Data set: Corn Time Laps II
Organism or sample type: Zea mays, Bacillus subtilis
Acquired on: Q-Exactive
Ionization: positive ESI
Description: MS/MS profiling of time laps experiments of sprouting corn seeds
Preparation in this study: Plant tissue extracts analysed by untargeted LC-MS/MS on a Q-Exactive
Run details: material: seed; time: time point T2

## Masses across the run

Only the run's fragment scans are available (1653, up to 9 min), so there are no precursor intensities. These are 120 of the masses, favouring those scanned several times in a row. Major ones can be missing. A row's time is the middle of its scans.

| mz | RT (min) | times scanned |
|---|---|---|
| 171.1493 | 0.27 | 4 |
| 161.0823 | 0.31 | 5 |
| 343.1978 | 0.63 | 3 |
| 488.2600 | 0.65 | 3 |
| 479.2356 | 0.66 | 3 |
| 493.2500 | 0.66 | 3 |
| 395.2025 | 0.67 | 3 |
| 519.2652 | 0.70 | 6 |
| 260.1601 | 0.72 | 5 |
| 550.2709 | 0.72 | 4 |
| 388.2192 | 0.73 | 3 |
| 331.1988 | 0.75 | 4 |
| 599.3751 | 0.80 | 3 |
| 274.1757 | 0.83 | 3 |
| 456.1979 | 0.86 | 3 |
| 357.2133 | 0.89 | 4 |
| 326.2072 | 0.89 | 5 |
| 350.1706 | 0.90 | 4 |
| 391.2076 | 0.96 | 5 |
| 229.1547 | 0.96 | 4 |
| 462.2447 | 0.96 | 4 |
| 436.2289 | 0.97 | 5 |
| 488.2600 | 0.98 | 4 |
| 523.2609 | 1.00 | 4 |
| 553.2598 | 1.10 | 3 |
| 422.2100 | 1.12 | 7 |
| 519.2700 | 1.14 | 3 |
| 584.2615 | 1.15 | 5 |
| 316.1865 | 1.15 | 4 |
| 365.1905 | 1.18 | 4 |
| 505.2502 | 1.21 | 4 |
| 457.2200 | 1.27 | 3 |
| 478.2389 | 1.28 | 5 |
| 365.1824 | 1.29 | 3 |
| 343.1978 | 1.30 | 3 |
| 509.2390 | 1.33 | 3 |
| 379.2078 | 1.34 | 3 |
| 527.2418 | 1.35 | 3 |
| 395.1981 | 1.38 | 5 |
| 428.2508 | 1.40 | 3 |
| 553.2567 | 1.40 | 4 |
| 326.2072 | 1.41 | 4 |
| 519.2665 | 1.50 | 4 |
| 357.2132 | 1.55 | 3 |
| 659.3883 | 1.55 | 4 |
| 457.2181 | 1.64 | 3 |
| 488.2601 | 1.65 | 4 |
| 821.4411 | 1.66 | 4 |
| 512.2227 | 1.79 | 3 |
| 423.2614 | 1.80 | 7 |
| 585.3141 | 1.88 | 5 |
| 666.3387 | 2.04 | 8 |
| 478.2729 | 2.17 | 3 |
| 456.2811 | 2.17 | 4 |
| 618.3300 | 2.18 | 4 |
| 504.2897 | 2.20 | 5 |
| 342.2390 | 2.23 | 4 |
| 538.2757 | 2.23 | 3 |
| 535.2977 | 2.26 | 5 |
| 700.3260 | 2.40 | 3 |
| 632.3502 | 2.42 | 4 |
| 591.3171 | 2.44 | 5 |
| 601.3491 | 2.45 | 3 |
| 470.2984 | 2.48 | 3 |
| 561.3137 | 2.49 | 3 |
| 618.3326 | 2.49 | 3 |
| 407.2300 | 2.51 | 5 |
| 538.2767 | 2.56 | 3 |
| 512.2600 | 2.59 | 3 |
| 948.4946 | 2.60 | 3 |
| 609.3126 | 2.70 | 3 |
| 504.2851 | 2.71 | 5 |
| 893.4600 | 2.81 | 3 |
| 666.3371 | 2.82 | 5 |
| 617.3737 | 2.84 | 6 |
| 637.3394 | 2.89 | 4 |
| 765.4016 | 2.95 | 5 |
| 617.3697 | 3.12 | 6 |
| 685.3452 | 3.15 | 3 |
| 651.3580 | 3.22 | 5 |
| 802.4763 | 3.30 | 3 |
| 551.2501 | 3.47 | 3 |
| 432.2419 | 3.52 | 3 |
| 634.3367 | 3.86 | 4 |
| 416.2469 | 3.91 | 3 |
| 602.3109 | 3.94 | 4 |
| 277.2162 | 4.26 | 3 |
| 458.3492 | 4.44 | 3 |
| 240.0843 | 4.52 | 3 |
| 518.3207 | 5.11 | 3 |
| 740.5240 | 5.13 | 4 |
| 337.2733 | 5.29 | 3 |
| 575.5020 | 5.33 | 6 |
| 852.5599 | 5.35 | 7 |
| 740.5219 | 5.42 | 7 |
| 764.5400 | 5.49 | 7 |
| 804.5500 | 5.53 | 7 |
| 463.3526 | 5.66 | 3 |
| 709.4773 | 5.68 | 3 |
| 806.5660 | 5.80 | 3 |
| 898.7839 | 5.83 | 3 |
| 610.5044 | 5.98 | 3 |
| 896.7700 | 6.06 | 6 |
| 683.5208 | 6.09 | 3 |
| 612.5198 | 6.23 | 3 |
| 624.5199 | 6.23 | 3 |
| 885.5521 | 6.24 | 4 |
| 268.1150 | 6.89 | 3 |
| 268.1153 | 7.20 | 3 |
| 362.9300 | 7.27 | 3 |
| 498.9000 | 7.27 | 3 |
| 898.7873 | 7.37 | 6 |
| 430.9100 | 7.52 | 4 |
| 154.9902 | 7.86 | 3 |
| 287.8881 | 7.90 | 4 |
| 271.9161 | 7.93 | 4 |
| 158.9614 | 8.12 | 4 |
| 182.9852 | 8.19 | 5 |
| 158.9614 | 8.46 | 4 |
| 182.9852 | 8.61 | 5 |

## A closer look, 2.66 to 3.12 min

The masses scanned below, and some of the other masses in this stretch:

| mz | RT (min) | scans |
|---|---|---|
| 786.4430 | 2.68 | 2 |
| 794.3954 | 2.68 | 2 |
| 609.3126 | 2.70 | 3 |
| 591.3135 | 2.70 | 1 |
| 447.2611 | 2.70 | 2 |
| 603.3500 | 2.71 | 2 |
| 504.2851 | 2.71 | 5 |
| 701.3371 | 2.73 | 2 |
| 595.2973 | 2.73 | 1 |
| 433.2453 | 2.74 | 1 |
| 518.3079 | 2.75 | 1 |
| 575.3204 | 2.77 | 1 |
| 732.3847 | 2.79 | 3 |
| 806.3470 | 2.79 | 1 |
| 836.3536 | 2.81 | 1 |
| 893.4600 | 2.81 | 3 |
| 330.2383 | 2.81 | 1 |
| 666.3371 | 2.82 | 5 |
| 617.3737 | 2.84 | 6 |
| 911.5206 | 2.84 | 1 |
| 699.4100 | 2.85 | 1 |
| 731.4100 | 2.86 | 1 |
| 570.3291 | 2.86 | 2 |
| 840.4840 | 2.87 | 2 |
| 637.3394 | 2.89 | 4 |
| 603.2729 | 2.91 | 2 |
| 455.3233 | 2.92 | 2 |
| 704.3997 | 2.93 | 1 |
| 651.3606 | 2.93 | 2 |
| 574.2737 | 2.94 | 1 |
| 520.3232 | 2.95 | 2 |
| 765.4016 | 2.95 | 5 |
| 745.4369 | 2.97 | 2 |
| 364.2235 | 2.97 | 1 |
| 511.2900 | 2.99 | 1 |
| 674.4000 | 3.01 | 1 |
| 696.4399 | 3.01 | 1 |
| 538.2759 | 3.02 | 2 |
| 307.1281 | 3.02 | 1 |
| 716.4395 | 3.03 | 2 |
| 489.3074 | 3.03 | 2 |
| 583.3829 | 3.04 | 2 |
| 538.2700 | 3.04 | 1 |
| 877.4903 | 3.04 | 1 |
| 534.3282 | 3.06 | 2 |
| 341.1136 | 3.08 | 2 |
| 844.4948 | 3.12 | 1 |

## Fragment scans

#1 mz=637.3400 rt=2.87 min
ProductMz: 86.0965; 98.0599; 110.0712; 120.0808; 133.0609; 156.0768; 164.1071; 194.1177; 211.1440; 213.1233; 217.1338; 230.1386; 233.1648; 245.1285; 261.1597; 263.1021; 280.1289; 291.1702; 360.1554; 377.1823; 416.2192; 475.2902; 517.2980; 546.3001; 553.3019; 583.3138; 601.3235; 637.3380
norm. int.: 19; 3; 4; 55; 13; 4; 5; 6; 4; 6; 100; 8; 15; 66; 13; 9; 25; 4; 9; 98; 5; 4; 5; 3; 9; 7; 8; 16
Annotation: Small ions: 120.0808 C8H10N+, 86.0965 C5H12N+. No formula scored well. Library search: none.

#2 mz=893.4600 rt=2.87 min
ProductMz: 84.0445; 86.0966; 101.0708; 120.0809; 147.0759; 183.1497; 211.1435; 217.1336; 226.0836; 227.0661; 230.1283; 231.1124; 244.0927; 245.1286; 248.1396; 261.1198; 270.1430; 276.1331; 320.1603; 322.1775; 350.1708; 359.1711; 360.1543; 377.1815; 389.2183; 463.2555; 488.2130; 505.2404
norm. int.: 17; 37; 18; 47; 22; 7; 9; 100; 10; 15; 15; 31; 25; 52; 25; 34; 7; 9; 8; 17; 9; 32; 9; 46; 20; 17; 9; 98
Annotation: Small ions: 147.0759 C5H11N2O3+, 120.0809 C8H10N+, 101.0708 C4H9N2O+, 86.0966 C5H12N+, 84.0445 C4H6NO+. No formula scored well. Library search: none.

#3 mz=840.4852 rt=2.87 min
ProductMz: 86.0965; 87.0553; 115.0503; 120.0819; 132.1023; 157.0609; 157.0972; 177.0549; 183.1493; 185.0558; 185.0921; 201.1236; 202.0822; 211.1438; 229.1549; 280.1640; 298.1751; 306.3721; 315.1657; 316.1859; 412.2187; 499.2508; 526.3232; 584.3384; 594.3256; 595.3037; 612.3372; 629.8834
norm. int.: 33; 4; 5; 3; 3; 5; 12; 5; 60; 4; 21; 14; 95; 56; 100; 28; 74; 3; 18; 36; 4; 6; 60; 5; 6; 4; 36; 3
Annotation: Ion C38H66N9O12+, likely [M+H]+ of C38H65N9O12; structure open. (p = 0.81).
Peak formulas, by exact mass: 86.0965: C5H12N+; 115.0503: C4H7N2O2+; 157.0609: C6H9N2O3+; 157.0972: C7H13N2O2+; 177.0549: C10H9O3+; 183.1493: C10H19N2O+; 185.0558: C7H9N2O4+; 185.0921: C8H13N2O3+; 201.1236: C9H17N2O3+; 202.0822: C7H12N3O4+; 211.1438: C11H19N2O2+; 229.1549: C11H21N2O3+; 595.3037: C22H43N8O11+

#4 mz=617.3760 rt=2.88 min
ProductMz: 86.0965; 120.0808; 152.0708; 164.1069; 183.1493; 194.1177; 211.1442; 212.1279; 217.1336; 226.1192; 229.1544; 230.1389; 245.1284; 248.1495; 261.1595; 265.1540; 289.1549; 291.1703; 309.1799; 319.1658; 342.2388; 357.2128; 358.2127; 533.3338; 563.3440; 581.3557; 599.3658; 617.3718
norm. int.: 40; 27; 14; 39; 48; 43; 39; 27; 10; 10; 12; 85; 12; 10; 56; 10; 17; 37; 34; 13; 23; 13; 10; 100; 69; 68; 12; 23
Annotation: Neutral losses: H2O to 599.3658, 2 H2O to 581.3557, 3 H2O to 563.3440. Small ions: 152.0708 C8H10NO2+, 120.0808 C8H10N+, 86.0965 C5H12N+. Candidate ion formulas, none certain: C34H53N2O8+, score 0.12. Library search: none.

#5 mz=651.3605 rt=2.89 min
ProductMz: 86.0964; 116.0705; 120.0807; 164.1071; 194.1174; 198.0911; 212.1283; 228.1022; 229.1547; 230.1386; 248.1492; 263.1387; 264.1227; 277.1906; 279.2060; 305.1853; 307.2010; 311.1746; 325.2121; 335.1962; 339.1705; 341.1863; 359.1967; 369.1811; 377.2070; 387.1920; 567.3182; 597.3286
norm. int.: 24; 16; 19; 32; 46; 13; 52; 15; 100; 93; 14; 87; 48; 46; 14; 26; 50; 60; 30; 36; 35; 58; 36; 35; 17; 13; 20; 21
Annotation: Ion C32H51N4O10+, likely [M+H]+ of C32H50N4O10; structure open. A better scan would help confirm this. (p = 0.70).
Peak formulas, by exact mass: 86.0964: C5H12N+; 116.0705: C5H10NO2+; 120.0807: C8H10N+; 164.1071: C10H14NO+; 194.1174: C11H16NO2+; 198.0911: C13H12NO+; 212.1283: C11H18NO3+; 228.1022: C14H14NO2+; 229.1547: C11H21N2O3+; 230.1386: C11H20NO4+; 248.1492: C11H22NO5+; 263.1387: C14H19N2O3+; 264.1227: C14H18NO4+; 277.1906: C16H25N2O2+; 279.2060: C16H27N2O2+; 305.1853: C17H25N2O3+; 307.2010: C17H27N2O3+; 311.1746: C19H23N2O2+; 325.2121: C17H29N2O4+; 335.1962: C18H27N2O4+; 339.1705: C20H23N2O3+; 341.1863: C20H25N2O3+; 359.1967: C20H27N2O4+; 369.1811: C21H25N2O4+; 377.2070: C20H29N2O5+; 387.1920: C21H27N2O5+; 597.3286: C32H45N4O7+ loss of 3 H2O

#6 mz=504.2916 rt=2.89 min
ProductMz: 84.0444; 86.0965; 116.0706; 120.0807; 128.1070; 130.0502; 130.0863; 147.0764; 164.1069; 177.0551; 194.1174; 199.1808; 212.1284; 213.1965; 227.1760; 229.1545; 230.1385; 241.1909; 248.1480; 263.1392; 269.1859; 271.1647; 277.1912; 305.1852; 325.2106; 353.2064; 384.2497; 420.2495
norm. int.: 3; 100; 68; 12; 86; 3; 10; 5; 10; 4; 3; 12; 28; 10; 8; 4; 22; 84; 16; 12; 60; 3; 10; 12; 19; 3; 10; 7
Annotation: Ion C23H42N3O9+, likely [M+H]+ of C23H41N3O9; structure open. (p = 0.79).
Peak formulas, by exact mass: 86.0965: C5H12N+; 116.0706: C5H10NO2+; 120.0807: C8H10N+; 128.1070: C7H14NO+; 130.0863: C6H12NO2+; 147.0764: C5H11N2O3+; 164.1069: C10H14NO+; 199.1808: C11H23N2O+; 212.1284: C11H18NO3+; 213.1965: C12H25N2O+; 227.1760: C12H23N2O2+; 229.1545: C11H21N2O3+; 230.1385: C11H20NO4+; 241.1909: C13H25N2O2+; 248.1480: C11H22NO5+; 263.1392: C14H19N2O3+; 269.1859: C14H25N2O3+; 277.1912: C16H25N2O2+; 325.2106: C17H29N2O4+; 384.2497: C19H34N3O5+; 420.2495: C22H34N3O5+

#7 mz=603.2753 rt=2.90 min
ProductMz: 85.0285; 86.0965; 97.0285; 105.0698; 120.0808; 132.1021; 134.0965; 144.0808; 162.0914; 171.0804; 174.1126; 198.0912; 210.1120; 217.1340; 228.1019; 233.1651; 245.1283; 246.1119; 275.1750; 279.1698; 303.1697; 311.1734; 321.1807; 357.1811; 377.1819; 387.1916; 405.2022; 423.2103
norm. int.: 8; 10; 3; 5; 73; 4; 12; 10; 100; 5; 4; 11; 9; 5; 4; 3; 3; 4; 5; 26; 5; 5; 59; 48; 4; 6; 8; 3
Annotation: Best ion formula, uncertain: C27H43N2O13+. (p = 0.59).
Peak formulas, by exact mass: 85.0285: C4H5O2+; 86.0965: C5H12N+; 105.0698: C8H9+; 120.0808: C8H10N+; 134.0965: C9H12N+; 144.0808: C10H10N+; 162.0914: C10H12NO+; 171.0804: C12H11O+; 198.0912: C13H12NO+; 210.1120: C11H16NO3+; 217.1340: C13H17N2O+; 275.1750: C16H23N2O2+; 279.1698: C15H23N2O3+; 303.1697: C17H23N2O3+; 321.1807: C17H25N2O4+; 405.2022: C21H29N2O6+

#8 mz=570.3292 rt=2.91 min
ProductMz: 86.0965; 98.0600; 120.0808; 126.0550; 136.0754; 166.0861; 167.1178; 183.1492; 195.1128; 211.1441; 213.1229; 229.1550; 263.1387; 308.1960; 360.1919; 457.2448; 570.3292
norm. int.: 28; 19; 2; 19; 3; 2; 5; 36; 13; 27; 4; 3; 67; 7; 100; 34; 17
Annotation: Ion C30H44N5O6+, likely [M+H]+ of C30H43N5O6; structure open. (p = 0.89). Likely class: Polypeptides.
Peak formulas, by exact mass: 86.0965: C5H12N+; 98.0600: C5H8NO+; 126.0550: C6H8NO2+; 167.1178: C9H15N2O+; 183.1492: C10H19N2O+; 195.1128: C10H15N2O2+; 211.1441: C11H19N2O2+; 263.1387: C14H19N2O3+; 308.1960: C16H26N3O3+; 360.1919: C19H26N3O4+; 457.2448: C24H33N4O5+; 570.3292: C30H44N5O6+ (precursor)

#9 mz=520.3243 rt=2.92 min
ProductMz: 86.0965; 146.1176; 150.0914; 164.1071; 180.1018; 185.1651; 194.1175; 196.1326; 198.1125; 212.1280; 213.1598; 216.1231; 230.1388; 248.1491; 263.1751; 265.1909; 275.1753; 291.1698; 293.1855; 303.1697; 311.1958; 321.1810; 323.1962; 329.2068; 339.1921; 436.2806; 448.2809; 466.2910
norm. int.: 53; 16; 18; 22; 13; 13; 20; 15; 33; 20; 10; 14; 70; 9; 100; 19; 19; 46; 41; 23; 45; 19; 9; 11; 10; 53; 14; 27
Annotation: Best ion formula, uncertain: C24H46N3O9+. This ion alone may not settle the call. (p = 0.82).
Peak formulas, by exact mass: 86.0965: C5H12N+; 146.1176: C7H16NO2+; 150.0914: C9H12NO+; 164.1071: C10H14NO+; 180.1018: C10H14NO2+; 185.1651: C10H21N2O+; 194.1175: C11H16NO2+; 196.1326: C11H18NO2+; 198.1125: C10H16NO3+; 212.1280: C11H18NO3+; 213.1598: C11H21N2O2+; 216.1231: C10H18NO4+; 230.1388: C11H20NO4+; 248.1491: C11H22NO5+; 263.1751: C15H23N2O2+; 265.1909: C15H25N2O2+; 275.1753: C16H23N2O2+; 311.1958: C16H27N2O4+; 329.2068: C16H29N2O5+; 436.2806: C23H38N3O5+; 448.2809: C24H38N3O5+; 466.2910: C24H40N3O6+ loss of 3 H2O

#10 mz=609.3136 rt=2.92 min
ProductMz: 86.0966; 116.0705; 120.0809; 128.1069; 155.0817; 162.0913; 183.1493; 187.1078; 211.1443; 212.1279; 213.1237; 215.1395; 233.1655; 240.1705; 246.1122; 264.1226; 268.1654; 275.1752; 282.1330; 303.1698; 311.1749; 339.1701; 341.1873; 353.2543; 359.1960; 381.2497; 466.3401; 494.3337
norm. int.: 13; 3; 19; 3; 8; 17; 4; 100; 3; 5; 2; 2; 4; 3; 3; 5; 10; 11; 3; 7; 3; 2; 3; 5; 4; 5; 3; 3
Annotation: Ion C29H45N4O10+, likely [M+H]+ of C29H44N4O10; structure open. (p = 0.83).
Peak formulas, by exact mass: 86.0966: C5H12N+; 120.0809: C8H10N+; 155.0817: C7H11N2O2+; 162.0913: C10H12NO+; 187.1078: C8H15N2O3+; 212.1279: C11H18NO3+; 233.1655: C14H21N2O+; 264.1226: C14H18NO4+; 268.1654: C13H22N3O3+; 275.1752: C16H23N2O2+; 303.1698: C17H23N2O3+; 359.1960: C20H27N2O4+

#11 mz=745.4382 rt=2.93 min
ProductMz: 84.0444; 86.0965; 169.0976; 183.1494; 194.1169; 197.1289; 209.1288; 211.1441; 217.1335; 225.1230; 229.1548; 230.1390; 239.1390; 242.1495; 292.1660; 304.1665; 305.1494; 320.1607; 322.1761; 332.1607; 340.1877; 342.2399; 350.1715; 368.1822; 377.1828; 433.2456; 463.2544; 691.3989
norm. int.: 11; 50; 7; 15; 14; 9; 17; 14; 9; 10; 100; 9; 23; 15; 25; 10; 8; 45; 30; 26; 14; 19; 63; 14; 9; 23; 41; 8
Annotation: Small ions: 86.0965 C5H12N+, 84.0444 C4H6NO+. No formula scored well. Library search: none.

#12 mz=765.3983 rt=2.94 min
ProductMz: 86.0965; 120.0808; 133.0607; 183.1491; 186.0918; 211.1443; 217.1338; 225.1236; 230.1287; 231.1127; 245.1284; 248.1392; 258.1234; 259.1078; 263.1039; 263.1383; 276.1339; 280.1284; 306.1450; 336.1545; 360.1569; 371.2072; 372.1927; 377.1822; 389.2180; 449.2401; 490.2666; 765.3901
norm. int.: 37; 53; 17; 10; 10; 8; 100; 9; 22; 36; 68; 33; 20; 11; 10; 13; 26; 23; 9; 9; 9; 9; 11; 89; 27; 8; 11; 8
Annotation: Ion C38H53N8O9+, likely [M+H]+ of C38H52N8O9; structure open. (p = 0.86). Likely class: Polypeptides.
Peak formulas, by exact mass: 86.0965: C5H12N+; 120.0808: C8H10N+; 133.0607: C4H9N2O3+; 183.1491: C10H19N2O+; 186.0918: C12H12NO+; 211.1443: C11H19N2O2+; 217.1338: C13H17N2O+; 225.1236: C11H17N2O3+; 230.1287: C13H16N3O+; 231.1127: C13H15N2O2+; 245.1284: C14H17N2O2+; 248.1392: C13H18N3O2+; 258.1234: C14H16N3O2+; 259.1078: C14H15N2O3+; 263.1383: C14H19N2O3+; 276.1339: C14H18N3O3+; 280.1284: C13H18N3O4+; 336.1545: C16H22N3O5+; 490.2666: C24H36N5O6+; 765.3901: C38H53N8O9+ (precursor)

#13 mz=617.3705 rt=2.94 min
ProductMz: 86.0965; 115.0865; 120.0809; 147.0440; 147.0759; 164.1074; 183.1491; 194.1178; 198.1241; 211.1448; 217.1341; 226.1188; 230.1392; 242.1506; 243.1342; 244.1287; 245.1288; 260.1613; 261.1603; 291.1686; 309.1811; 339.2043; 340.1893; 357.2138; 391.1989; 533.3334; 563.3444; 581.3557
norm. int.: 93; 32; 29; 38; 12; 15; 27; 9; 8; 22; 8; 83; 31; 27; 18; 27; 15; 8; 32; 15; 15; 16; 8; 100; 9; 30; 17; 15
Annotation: Small ions: 164.1074 C10H14NO+, 147.0759 C5H11N2O3+, 120.0809 C8H10N+, 115.0865 C5H11N2O+, 86.0965 C5H12N+. No formula scored well. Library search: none.

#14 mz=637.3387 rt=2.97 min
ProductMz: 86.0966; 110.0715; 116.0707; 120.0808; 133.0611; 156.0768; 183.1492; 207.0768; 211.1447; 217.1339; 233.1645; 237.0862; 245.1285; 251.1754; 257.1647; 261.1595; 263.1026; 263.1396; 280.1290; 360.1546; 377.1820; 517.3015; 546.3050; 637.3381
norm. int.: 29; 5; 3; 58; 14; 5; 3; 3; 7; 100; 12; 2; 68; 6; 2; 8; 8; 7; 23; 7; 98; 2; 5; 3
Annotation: Small ions: 120.0808 C8H10N+, 86.0966 C5H12N+. No formula scored well. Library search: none.

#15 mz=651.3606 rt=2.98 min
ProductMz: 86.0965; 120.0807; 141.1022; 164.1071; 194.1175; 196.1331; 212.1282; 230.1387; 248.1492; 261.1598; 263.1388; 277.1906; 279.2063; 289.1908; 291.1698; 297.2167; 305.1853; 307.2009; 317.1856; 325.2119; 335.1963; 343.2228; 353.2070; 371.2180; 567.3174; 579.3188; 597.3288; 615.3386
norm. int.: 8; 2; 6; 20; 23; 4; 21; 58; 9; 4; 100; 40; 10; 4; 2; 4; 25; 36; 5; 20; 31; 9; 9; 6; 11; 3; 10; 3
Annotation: Ion C32H51N4O10+, likely [M+H]+ of C32H50N4O10; structure open. A better scan would help confirm this. (p = 0.77).
Peak formulas, by exact mass: 86.0965: C5H12N+; 141.1022: C7H13N2O+; 164.1071: C10H14NO+; 194.1175: C11H16NO2+; 212.1282: C11H18NO3+; 230.1387: C11H20NO4+; 248.1492: C11H22NO5+; 263.1388: C14H19N2O3+; 277.1906: C16H25N2O2+; 279.2063: C16H27N2O2+; 305.1853: C17H25N2O3+; 307.2009: C17H27N2O3+; 317.1856: C18H25N2O3+; 325.2119: C17H29N2O4+; 335.1963: C18H27N2O4+; 343.2228: C17H31N2O5+; 353.2070: C18H29N2O5+; 371.2180: C18H31N2O6+; 597.3288: C32H45N4O7+ loss of 3 H2O

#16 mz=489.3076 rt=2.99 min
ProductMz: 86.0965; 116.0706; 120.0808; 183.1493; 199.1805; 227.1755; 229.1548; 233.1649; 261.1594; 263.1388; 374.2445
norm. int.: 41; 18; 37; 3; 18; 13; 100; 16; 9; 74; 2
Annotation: Best ion formula, uncertain: C26H41N4O5+. (p = 0.86).
Peak formulas, by exact mass: 86.0965: C5H12N+; 116.0706: C5H10NO2+; 120.0808: C8H10N+; 199.1805: C11H23N2O+; 227.1755: C12H23N2O2+; 229.1548: C11H21N2O3+; 233.1649: C14H21N2O+; 261.1594: C15H21N2O2+; 263.1388: C14H19N2O3+

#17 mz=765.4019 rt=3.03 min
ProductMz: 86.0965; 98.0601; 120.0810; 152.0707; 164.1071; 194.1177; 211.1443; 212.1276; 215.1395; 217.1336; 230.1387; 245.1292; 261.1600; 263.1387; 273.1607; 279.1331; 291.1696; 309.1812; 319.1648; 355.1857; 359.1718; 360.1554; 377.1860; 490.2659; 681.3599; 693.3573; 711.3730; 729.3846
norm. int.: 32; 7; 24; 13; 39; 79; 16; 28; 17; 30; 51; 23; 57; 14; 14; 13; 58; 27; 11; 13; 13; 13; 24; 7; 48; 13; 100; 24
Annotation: Neutral losses: 2 H2O to 729.3846, 3 H2O to 711.3730. Small ions: 152.0707 C8H10NO2+, 120.0810 C8H10N+, 86.0965 C5H12N+. No formula scored well. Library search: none.

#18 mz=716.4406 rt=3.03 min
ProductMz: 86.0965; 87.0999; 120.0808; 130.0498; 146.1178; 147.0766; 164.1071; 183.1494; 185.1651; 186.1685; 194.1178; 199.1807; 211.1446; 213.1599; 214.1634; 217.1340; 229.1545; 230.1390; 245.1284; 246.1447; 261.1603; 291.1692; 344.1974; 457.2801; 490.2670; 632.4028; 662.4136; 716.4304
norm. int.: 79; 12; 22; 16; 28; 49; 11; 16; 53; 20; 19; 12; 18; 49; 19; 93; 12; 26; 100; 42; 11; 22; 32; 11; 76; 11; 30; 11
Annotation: Best ion formula, uncertain: C31H67NNaO15+. This ion alone may not settle the call.

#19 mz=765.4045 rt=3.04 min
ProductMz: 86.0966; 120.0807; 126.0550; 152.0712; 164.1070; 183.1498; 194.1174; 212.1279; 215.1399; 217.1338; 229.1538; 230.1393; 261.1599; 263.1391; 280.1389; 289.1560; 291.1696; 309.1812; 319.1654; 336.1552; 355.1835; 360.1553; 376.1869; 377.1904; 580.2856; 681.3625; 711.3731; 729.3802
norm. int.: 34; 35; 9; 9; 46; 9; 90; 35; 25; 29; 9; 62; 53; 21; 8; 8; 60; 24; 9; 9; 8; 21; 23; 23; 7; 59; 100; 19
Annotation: Neutral losses: 3 H2O to 711.3731. Small ions: 152.0712 C8H10NO2+, 120.0807 C8H10N+, 86.0966 C5H12N+. No formula scored well. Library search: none.

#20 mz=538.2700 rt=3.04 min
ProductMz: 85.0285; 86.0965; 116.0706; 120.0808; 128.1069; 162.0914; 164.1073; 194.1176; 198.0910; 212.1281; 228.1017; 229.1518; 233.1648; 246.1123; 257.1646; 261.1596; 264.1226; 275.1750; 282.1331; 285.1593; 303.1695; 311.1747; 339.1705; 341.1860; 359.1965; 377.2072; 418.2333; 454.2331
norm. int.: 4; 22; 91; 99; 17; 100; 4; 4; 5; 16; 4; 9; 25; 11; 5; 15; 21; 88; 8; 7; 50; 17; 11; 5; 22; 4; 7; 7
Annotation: Small ions: 120.0808 C8H10N+, 116.0706 C5H10NO2+, 86.0965 C5H12N+. No formula scored well. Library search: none.

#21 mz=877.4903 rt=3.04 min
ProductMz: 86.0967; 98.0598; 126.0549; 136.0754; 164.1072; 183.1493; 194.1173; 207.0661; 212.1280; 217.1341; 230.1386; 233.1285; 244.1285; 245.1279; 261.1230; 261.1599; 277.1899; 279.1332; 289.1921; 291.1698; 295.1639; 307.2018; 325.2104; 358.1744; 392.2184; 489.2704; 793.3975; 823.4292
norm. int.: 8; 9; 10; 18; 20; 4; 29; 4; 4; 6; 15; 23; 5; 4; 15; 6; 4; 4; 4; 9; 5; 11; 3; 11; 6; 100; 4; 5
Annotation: Small ions: 164.1072 C10H14NO+, 86.0967 C5H12N+. No formula scored well. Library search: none.

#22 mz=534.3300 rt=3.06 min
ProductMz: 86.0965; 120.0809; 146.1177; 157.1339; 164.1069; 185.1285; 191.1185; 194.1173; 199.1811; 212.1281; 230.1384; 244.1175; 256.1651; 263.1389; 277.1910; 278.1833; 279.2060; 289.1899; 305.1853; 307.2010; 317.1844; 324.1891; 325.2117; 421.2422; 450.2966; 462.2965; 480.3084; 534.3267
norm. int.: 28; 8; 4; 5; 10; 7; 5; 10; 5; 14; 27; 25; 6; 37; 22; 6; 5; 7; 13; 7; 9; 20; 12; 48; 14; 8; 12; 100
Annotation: Small ions: 157.1339 C8H17N2O+, 146.1177 C7H16NO2+, 120.0809 C8H10N+, 86.0965 C5H12N+. No formula scored well. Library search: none.

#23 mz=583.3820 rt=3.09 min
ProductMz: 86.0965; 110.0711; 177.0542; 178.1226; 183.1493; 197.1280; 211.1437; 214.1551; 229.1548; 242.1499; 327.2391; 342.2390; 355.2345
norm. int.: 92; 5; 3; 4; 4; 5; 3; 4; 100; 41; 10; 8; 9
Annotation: Ion C28H51N6O7+, likely [M+H]+ of C28H50N6O7; structure open. (p = 0.87).
Peak formulas, by exact mass: 86.0965: C5H12N+; 110.0711: C5H8N3+; 183.1493: C10H19N2O+; 197.1280: C10H17N2O2+; 229.1548: C11H21N2O3+; 242.1499: C11H20N3O3+; 327.2391: C16H31N4O3+; 342.2390: C17H32N3O4+; 355.2345: C17H31N4O4+

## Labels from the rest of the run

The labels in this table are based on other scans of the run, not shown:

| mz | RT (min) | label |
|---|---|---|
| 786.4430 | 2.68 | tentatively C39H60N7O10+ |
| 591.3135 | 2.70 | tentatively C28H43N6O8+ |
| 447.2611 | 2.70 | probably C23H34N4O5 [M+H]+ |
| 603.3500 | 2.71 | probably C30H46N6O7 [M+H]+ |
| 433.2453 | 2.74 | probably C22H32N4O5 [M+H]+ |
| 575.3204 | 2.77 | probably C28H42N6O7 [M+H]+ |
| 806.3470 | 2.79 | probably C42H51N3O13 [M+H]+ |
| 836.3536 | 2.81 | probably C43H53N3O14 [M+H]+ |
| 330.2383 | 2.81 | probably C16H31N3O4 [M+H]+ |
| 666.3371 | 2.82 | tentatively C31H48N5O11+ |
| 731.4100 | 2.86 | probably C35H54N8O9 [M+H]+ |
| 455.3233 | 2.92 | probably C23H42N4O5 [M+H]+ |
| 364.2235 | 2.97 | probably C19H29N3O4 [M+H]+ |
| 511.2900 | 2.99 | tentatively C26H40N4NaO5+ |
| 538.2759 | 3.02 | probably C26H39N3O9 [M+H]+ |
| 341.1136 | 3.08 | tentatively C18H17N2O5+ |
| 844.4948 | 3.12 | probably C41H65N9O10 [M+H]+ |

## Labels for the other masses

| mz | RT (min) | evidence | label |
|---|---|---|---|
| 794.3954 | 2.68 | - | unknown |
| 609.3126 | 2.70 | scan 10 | probably C29H44N4O10 [M+H]+ |
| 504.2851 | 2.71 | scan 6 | probably C23H41N3O9 [M+H]+ |
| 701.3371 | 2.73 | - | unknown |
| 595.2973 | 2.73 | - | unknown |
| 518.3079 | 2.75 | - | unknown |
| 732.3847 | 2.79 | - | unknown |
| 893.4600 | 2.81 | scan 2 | unknown |
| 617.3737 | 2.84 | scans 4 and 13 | unknown |
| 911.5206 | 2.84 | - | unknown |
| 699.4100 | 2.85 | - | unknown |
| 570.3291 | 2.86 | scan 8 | probably C30H43N5O6 [M+H]+ |
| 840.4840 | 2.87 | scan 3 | probably C38H65N9O12 [M+H]+ |
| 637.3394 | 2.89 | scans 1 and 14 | unknown |
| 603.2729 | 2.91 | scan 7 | tentatively C27H43N2O13+ |
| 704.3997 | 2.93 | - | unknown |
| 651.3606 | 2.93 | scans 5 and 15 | probably C32H50N4O10 [M+H]+ |
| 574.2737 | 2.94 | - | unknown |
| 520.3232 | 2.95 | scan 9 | tentatively C24H46N3O9+ |
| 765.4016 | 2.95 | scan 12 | probably C38H52N8O9 [M+H]+ |
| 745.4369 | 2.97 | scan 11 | unknown |
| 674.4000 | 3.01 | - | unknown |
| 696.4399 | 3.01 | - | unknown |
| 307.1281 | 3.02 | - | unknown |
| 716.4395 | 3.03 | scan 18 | tentatively C31H67NNaO15+ |
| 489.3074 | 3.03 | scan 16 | tentatively C26H41N4O5+ |
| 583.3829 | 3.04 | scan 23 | probably C28H50N6O7 [M+H]+ |
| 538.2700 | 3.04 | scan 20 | unknown |
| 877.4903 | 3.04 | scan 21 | unknown |
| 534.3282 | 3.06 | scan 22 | unknown |